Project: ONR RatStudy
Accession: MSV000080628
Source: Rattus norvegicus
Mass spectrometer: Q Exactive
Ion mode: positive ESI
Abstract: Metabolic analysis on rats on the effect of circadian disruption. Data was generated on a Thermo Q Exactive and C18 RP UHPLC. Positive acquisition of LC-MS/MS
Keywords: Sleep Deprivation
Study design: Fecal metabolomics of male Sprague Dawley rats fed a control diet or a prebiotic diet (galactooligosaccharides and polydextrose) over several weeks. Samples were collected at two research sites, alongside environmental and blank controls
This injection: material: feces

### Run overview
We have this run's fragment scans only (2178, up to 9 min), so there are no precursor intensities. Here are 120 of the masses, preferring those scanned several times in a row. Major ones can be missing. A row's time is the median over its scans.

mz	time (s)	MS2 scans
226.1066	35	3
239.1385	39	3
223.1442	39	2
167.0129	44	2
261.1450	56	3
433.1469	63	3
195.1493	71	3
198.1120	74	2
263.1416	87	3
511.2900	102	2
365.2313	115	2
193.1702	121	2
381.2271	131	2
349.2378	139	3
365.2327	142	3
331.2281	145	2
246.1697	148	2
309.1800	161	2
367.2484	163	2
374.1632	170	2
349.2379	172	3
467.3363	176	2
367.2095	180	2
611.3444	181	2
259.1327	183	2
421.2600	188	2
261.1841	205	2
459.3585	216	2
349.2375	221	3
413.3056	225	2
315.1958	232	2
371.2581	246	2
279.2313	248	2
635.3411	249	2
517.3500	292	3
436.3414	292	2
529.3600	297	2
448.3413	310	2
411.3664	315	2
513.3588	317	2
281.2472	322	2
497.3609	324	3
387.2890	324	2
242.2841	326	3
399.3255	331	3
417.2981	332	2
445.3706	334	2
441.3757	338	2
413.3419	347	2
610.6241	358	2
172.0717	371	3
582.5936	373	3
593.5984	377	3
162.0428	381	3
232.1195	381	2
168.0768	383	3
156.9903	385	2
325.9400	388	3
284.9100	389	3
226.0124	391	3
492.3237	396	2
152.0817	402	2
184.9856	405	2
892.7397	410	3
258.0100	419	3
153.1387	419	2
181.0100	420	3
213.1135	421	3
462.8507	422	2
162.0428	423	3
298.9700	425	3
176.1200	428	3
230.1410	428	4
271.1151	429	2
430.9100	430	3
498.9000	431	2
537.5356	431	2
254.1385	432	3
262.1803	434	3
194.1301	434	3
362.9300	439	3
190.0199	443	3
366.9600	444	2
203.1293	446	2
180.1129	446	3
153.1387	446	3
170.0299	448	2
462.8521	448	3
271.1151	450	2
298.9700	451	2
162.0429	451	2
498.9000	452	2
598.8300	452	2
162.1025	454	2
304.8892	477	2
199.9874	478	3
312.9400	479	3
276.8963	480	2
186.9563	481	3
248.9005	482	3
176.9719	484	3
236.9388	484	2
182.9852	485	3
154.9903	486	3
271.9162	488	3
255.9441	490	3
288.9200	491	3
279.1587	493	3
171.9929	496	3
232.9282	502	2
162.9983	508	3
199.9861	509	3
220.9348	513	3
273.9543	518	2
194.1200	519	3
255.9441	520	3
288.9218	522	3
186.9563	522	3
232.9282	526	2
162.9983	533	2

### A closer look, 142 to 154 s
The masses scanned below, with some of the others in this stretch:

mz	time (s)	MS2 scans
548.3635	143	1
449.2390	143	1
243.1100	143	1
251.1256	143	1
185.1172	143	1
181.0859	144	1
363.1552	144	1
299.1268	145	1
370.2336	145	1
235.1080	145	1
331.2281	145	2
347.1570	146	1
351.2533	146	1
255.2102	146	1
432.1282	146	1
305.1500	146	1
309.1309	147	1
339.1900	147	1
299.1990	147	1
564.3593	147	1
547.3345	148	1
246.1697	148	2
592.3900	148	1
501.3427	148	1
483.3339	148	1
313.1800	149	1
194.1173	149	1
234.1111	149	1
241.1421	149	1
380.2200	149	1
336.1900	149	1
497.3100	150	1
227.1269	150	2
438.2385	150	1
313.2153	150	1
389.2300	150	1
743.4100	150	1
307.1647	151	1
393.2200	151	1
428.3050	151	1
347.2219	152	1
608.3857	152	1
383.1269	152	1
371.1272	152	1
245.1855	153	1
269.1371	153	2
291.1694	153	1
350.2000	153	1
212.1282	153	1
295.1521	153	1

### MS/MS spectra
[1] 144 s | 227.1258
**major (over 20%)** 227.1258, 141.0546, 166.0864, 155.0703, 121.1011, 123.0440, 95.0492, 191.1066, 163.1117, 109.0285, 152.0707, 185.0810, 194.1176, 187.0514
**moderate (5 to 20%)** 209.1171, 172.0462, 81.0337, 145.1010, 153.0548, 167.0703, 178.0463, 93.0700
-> No confident match or formula.

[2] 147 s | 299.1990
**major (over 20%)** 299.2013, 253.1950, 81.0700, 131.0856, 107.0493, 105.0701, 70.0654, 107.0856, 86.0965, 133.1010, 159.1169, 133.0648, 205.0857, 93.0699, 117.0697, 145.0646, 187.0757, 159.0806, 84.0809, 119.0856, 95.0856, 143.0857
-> Precursor loses CH2O2 to 253.1950. By mass alone: 159.1169 C12H15+, 143.0857 C11H11+, 133.1010 C10H13+, 131.0856 C10H11+, 119.0856 C9H11+, 117.0697 C9H9+, 107.0856 C8H11+, 105.0701 C8H9+, 95.0856 C7H11+, 93.0699 C7H9+, 86.0965 C5H12N+, 84.0809 C5H10N+, 81.0700 C6H9+, 70.0654 C4H8N+.

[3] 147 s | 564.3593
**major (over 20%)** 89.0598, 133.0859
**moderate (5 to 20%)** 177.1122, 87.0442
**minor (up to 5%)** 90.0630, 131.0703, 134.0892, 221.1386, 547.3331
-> C24H50O13, seen as [M+NH4]+. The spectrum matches dodecaethylene glycol, C(COCCOCCO)OCCOCCOCCOCCOCCOCCOCCOCCOCCO (MSI level 2).
Annotated peaks:
  m/z 87.0442 C4H7O2+
  m/z 89.0598 C4H9O2+ from *CCOCCO
  m/z 131.0703 C6H11O3+
  m/z 133.0859 C6H13O3+ from *CCOCCOCCO
  m/z 177.1122 C8H17O4+ from *CCOCCOCCOCCO
  m/z 221.1386 C10H21O5+ from *CCOCCOCCOCCOCCO
  m/z 547.3331 C24H51O13+ (loss of NH3)

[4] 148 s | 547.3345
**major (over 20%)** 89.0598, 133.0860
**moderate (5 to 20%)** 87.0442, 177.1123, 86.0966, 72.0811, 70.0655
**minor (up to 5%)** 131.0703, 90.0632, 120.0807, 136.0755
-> Comes out with scan 3, and the two masses fit one molecule, C24H50O13, as [M+NH4]+ there and [M+H]+ here. [M+H]+ of C24H50O13, probably dodecaethylene glycol, OCCOCCOCCOCCOCCOCCOCCOCCOCCOCCOCCOCCO. (p = 0.82). Likely class: Organooxygen compounds.
Structure candidates for C24H50O13 [M+H]+, most likely first:
  dodecaethylene glycol, OCCOCCOCCOCCOCCOCCOCCOCCOCCOCCOCCOCCO: 0.82
  other: 0.18
Annotated peaks:
  m/z 87.0442 C4H7O2+
  m/z 89.0598 C4H9O2+ from *CCOCCO
  m/z 133.0860 C6H13O3+ from *CCOCCOCCO
  m/z 177.1123 C8H17O4+ from *CCOCCOCCOCCO

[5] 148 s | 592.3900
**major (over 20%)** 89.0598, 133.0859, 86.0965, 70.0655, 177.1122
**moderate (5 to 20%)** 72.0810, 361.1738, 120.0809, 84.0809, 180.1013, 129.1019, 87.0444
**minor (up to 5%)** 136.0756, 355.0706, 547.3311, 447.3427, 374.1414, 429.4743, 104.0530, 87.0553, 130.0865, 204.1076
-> Best ion formula, uncertain: C26H58NO13+. (p = 0.76). Likely class: Organooxygen compounds. A better scan would help confirm this.
Annotated peaks:
  m/z 87.0444 C4H7O2+
  m/z 89.0598 C4H9O2+
  m/z 133.0859 C6H13O3+
  m/z 177.1122 C8H17O4+
  m/z 180.1013 C10H14NO2+
  m/z 547.3311 C24H51O13+ (loss of C2H7N)

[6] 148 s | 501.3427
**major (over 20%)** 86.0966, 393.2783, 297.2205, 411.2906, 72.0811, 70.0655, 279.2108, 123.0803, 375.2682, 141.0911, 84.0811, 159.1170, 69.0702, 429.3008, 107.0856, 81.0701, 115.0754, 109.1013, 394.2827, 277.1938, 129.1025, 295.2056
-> By mass alone: 159.1170 C12H15+, 109.1013 C8H13+, 107.0856 C8H11+, 86.0966 C5H12N+, 84.0811 C5H10N+, 81.0701 C6H9+, 72.0811 C4H10N+, 70.0655 C4H8N+, 69.0702 C5H9+.

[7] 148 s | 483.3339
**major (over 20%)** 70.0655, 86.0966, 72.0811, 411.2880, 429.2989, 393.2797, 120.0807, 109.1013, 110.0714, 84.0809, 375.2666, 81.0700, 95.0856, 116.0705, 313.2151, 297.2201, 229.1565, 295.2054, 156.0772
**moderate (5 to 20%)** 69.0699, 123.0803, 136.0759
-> By mass alone: 120.0807 C8H10N+, 116.0705 C5H10NO2+, 109.1013 C8H13+, 95.0856 C7H11+, 86.0966 C5H12N+, 84.0809 C5H10N+, 81.0700 C6H9+, 72.0811 C4H10N+, 70.0655 C4H8N+, 69.0699 C5H9+.

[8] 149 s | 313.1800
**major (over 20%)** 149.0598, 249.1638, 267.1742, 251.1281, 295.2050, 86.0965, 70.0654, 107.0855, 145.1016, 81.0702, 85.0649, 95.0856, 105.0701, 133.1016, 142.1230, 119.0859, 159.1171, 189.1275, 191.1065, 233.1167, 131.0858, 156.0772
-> Precursor loses CH2O2 to 267.1742, CH2O2 + H2O to 249.1638. By mass alone: 159.1171 C12H15+, 145.1016 C11H13+, 133.1016 C10H13+, 131.0858 C10H11+, 119.0859 C9H11+, 107.0855 C8H11+, 105.0701 C8H9+, 95.0856 C7H11+, 86.0965 C5H12N+, 81.0702 C6H9+, 70.0654 C4H8N+.

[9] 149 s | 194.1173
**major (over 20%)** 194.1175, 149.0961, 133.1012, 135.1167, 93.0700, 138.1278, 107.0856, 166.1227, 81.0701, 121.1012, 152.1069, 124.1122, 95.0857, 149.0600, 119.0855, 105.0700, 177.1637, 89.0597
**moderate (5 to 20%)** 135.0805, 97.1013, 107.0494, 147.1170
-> Likely formula C11H15NO2 ([M+H]+, ion C11H16NO2+). (p = 0.82).
Annotated peaks:
  m/z 81.0701 C6H9+
  m/z 93.0700 C7H9+
  m/z 95.0857 C7H11+ (loss of C4H5NO2)
  m/z 97.1013 C7H13+ (loss of C4H3NO2)
  m/z 105.0700 C8H9+ (loss of C3H7NO2)
  m/z 107.0494 C7H7O+ (loss of C4H9NO)
  m/z 107.0856 C8H11+ (loss of C3H5NO2)
  m/z 119.0855 C9H11+ (loss of C2H5NO2)
  m/z 124.1122 C8H14N+ (loss of C3H2O2)
  m/z 133.1012 C10H13+ (loss of CH3NO2)
  m/z 135.0805 C9H11O+ (loss of C2H5NO)
  m/z 135.1167 C10H15+ (loss of CHNO2)
  m/z 138.1278 C9H16N+ (loss of C2O2)
  m/z 149.0600 C9H9O2+ (loss of C2H7N)
  m/z 149.0961 C10H13O+ (loss of CH3NO)
  m/z 152.1069 C9H14NO+ (loss of C2H2O)
  m/z 166.1227 C10H16NO+ (loss of CO)
  m/z 194.1175 precursor

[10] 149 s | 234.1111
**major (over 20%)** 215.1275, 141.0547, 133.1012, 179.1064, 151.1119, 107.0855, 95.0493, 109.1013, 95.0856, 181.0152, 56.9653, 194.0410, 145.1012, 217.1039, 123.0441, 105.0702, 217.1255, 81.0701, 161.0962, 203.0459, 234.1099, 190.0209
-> Best ion formula, uncertain: C11H17NNaO3+. This ion alone may not settle the call. (p = 0.81).
Annotated peaks:
  m/z 81.0701 C6H9+
  m/z 95.0493 C6H7O+
  m/z 95.0856 C7H11+
  m/z 105.0702 C8H9+
  m/z 107.0855 C8H11+
  m/z 109.1013 C8H13+
  m/z 123.0441 C7H7O2+
  m/z 133.1012 C10H13+
  m/z 141.0547 C7H9O3+ (loss of C4H8NNa)
  m/z 145.1012 C11H13+
  m/z 151.1119 C10H15O+ (loss of CH2NNaO2)
  m/z 161.0962 C11H13O+
  m/z 179.1064 C11H15O2+ (loss of H2NNaO)
  m/z 234.1099 precursor

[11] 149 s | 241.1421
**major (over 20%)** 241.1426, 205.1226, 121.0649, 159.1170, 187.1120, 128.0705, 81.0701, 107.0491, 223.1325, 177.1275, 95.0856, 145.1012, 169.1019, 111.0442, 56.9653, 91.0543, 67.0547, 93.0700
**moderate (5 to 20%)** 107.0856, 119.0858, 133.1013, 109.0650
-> Precursor loses H2O to 223.1325. By mass alone: 133.1013 C10H13+, 119.0858 C9H11+, 107.0856 C8H11+, 95.0856 C7H11+, 93.0700 C7H9+, 91.0543 C7H7+, 81.0701 C6H9+, 67.0547 C5H7+.

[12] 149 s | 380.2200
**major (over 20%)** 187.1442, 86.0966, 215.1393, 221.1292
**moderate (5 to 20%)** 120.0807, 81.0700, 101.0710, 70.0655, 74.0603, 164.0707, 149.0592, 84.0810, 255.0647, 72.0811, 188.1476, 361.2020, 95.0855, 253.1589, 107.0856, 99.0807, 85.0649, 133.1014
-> [M+H]+ of C19H29N3O5; a weak lead is Thr-Ile-Phe, CCC(C)C(NC(=O)C(N)C(C)O)C(=O)NC(Cc1ccccc1)C(=O)O or something close to it. (p = 0.52).
Annotated peaks:
  m/z 70.0655 C4H8N+
  m/z 72.0811 C4H10N+
  m/z 74.0603 C3H8NO+
  m/z 81.0700 C6H9+
  m/z 84.0810 C5H10N+
  m/z 85.0649 C5H9O+
  m/z 86.0966 C5H12N+
  m/z 95.0855 C7H11+
  m/z 99.0807 C6H11O+
  m/z 101.0710 C4H9N2O+
  m/z 107.0856 C8H11+
  m/z 120.0807 C8H10N+
  m/z 133.1014 C10H13+
  m/z 149.0592 C9H9O2+
  m/z 164.0707 C9H10NO2+
  m/z 187.1442 C9H19N2O2+
  m/z 215.1393 C10H19N2O3+
  m/z 221.1292 C12H17N2O2+
  m/z 253.1589 C18H21O+

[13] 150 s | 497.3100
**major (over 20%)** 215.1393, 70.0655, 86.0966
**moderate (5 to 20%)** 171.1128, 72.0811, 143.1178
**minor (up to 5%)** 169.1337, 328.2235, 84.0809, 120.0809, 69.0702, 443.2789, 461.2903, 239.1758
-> Best ion formula, uncertain: C23H41N6O6+. This ion alone may not settle the call. (p = 0.65).
Annotated peaks:
  m/z 70.0655 C4H8N+
  m/z 72.0811 C4H10N+
  m/z 86.0966 C5H12N+
  m/z 143.1178 C7H15N2O+
  m/z 171.1128 C8H15N2O2+
  m/z 215.1393 C10H19N2O3+

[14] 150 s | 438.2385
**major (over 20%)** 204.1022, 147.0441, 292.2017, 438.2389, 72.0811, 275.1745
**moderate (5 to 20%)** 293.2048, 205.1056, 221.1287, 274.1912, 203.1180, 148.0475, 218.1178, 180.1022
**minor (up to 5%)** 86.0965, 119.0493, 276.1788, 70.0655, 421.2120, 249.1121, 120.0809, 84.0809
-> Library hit: Dicoumaroyl Spermidine; C25H31N3O4; [M+H]+; O=C(C=Cc1ccc(O)cc1)NCCCCNCCCNC(=O)C=Cc1ccc(O)cc1.
Annotated peaks:
  m/z 72.0811 C4H10N+
  m/z 119.0493 C8H7O+ from *C=Cc1ccc(O)cc1
  m/z 147.0441 C9H7O2+ coumaroyl acylium
  m/z 203.1180 C12H15N2O+
  m/z 204.1022 C12H14NO2+ from *CCCNC(=O)C=Cc1ccc(O)cc1
  m/z 221.1287 C12H17N2O2+ from *NCCCNC(=O)C=Cc1ccc(O)cc1
  m/z 274.1912 C16H24N3O+
  m/z 275.1745 C16H23N2O2+
  m/z 292.2017 C16H26N3O2+
  m/z 421.2120 C25H29N2O4+ (loss of NH3)
  m/z 438.2389 precursor

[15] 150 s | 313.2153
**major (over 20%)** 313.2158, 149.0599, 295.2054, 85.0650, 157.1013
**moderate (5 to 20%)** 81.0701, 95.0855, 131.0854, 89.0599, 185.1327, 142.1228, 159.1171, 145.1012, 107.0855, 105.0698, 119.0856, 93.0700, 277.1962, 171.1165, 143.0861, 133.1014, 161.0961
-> Precursor loses H2O to 295.2054. By mass alone: 171.1165 C13H15+, 159.1171 C12H15+, 157.1013 C12H13+, 145.1012 C11H13+, 143.0861 C11H11+, 133.1014 C10H13+, 131.0854 C10H11+, 119.0856 C9H11+, 107.0855 C8H11+, 105.0698 C8H9+, 95.0855 C7H11+, 93.0700 C7H9+, 89.0599 C4H9O2+, 81.0701 C6H9+.

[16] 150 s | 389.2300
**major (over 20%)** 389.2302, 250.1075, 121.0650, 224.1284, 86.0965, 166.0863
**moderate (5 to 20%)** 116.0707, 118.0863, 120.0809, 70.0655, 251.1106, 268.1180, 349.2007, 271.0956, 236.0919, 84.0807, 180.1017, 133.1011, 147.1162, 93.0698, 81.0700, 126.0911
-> By mass alone: 133.1011 C10H13+, 120.0809 C8H10N+, 118.0863 C5H12NO2+, 116.0707 C5H10NO2+, 93.0698 C7H9+, 86.0965 C5H12N+, 84.0807 C5H10N+, 81.0700 C6H9+, 70.0655 C4H8N+.

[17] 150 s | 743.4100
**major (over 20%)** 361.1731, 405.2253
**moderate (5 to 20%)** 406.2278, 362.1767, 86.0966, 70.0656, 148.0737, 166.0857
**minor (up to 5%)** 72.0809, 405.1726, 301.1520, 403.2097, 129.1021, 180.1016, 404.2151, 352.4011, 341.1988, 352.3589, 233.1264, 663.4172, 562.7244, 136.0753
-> By mass alone: 86.0966 C5H12N+, 70.0656 C4H8N+.

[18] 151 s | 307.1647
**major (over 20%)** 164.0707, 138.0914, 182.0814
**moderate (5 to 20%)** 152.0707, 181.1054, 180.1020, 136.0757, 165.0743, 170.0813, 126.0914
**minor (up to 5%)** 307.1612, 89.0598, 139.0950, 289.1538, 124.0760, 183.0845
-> Ion formula C16H23N2O4+; adduct and structure open. (p = 0.99).
Annotated peaks:
  m/z 126.0914 C7H12NO+
  m/z 136.0757 C8H10NO+
  m/z 138.0914 C8H12NO+
  m/z 152.0707 C8H10NO2+
  m/z 164.0707 C9H10NO2+
  m/z 170.0813 C8H12NO3+
  m/z 180.1020 C10H14NO2+
  m/z 182.0814 C9H12NO3+

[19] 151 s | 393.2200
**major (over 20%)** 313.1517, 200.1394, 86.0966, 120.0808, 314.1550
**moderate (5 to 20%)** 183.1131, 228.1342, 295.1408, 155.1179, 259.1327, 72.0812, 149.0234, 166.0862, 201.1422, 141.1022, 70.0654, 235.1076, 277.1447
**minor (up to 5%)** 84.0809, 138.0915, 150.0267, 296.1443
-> By mass alone: 120.0808 C8H10N+, 86.0966 C5H12N+, 72.0812 C4H10N+, 70.0654 C4H8N+. Tentative formulas, best first: C21H33N2O3S+, score 0.13.

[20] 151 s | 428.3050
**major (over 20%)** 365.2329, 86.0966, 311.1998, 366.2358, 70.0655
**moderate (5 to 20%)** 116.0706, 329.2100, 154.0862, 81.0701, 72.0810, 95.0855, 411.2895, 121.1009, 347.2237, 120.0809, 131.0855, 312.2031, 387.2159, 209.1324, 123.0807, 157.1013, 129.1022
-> By mass alone: 157.1013 C12H13+, 131.0855 C10H11+, 120.0809 C8H10N+, 116.0706 C5H10NO2+, 95.0855 C7H11+, 86.0966 C5H12N+, 81.0701 C6H9+, 72.0810 C4H10N+, 70.0655 C4H8N+.

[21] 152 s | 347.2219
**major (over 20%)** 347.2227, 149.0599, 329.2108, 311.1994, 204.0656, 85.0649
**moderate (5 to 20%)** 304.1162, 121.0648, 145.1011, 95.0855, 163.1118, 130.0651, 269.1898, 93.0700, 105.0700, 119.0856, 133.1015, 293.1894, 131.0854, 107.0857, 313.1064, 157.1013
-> Precursor ion composition C21H31O4+; no structure assigned.
Annotated peaks:
  m/z 85.0649 C5H9O+
  m/z 93.0700 C7H9+
  m/z 95.0855 C7H11+
  m/z 105.0700 C8H9+
  m/z 107.0857 C8H11+
  m/z 119.0856 C9H11+
  m/z 121.0648 C8H9O+
  m/z 131.0854 C10H11+
  m/z 133.1015 C10H13+
  m/z 145.1011 C11H13+
  m/z 149.0599 C9H9O2+
  m/z 157.1013 C12H13+
  m/z 163.1118 C11H15O+
  m/z 269.1898 C19H25O+ (loss of C2H6O3)
  m/z 293.1894 C21H25O+ (loss of 3 H2O)
  m/z 311.1994 C21H27O2+ (loss of 2 H2O)
  m/z 329.2108 C21H29O3+ (loss of H2O)
  m/z 347.2227 precursor

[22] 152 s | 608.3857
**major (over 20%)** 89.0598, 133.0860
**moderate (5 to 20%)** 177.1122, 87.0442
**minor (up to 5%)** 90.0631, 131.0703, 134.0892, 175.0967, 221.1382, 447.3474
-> Formula C26H54O14, ion [M+NH4]+. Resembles HO-PEG13-OH (OCCOCCOCCOCCOCCOCCOCCOCCOCCOCCOCCOCCOCCO) but not peak for peak; possibly an isomer.
Annotated peaks:
  m/z 87.0442 C4H7O2+
  m/z 89.0598 C4H9O2+
  m/z 133.0860 C6H13O3+
  m/z 177.1122 C8H17O4+
  m/z 221.1382 C10H21O5+

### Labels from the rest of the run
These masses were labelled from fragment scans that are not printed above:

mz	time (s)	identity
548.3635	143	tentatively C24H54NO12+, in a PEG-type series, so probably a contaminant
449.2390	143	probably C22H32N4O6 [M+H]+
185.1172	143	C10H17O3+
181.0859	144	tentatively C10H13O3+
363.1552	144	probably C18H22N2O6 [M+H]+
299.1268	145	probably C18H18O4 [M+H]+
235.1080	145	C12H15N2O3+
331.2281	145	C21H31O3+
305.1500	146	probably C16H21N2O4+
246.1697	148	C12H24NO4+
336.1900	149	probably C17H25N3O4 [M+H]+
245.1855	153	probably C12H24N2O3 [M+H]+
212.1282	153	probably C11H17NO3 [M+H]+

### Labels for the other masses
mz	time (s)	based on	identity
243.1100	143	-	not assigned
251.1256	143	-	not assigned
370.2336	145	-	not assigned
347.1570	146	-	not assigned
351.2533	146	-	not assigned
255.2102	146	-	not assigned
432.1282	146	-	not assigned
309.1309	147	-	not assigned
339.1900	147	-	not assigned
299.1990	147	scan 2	not assigned
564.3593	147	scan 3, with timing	probably [M+NH4]+ of the molecule that gives 547.3345 (likely dodecaethylene glycol), usually a lab contaminant
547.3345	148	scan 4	likely dodecaethylene glycol, C24H50O13 [M+H]+, usually a lab contaminant
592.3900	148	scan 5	tentatively C26H58NO13+, in a PEG-type series, so probably a contaminant
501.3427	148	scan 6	not assigned
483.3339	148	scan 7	not assigned
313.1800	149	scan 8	not assigned
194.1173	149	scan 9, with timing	probably [M+H-H2O]+ of the molecule that gives 212.1282 (C11H17NO3)
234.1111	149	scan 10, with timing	probably [M+Na]+ of the molecule that gives 212.1282 (C11H17NO3)
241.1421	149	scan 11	not assigned
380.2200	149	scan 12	tentatively Thr-Ile-Phe or an isomer, C19H29N3O5 [M+H]+
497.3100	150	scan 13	tentatively C23H41N6O6+
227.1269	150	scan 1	not assigned
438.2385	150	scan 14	putatively Dicoumaroyl Spermidine, C25H31N3O4 [M+H]+
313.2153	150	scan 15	not assigned
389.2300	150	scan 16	not assigned
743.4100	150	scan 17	not assigned
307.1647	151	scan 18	C16H23N2O4+
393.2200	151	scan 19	not assigned
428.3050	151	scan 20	not assigned
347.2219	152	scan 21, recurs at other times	C21H31O4+ (perhaps background, or a peak's tail)
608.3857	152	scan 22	tentatively HO-PEG13-OH or an isomer, C26H54O14 [M+NH4]+, usually a lab contaminant
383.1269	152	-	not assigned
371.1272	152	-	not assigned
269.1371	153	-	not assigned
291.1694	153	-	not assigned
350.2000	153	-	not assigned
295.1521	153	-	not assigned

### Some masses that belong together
- At 148 s, 2 masses probably come from one molecule, likely dodecaethylene glycol (C24H50O13), usually a lab contaminant: 547.3345 [M+H]+ and 564.3593 [M+NH4]+.
- At 153 s, 3 masses probably come from one molecule, C11H17NO3: 212.1282 [M+H]+, 234.1111 [M+Na]+ and 194.1173 [M+H-H2O]+.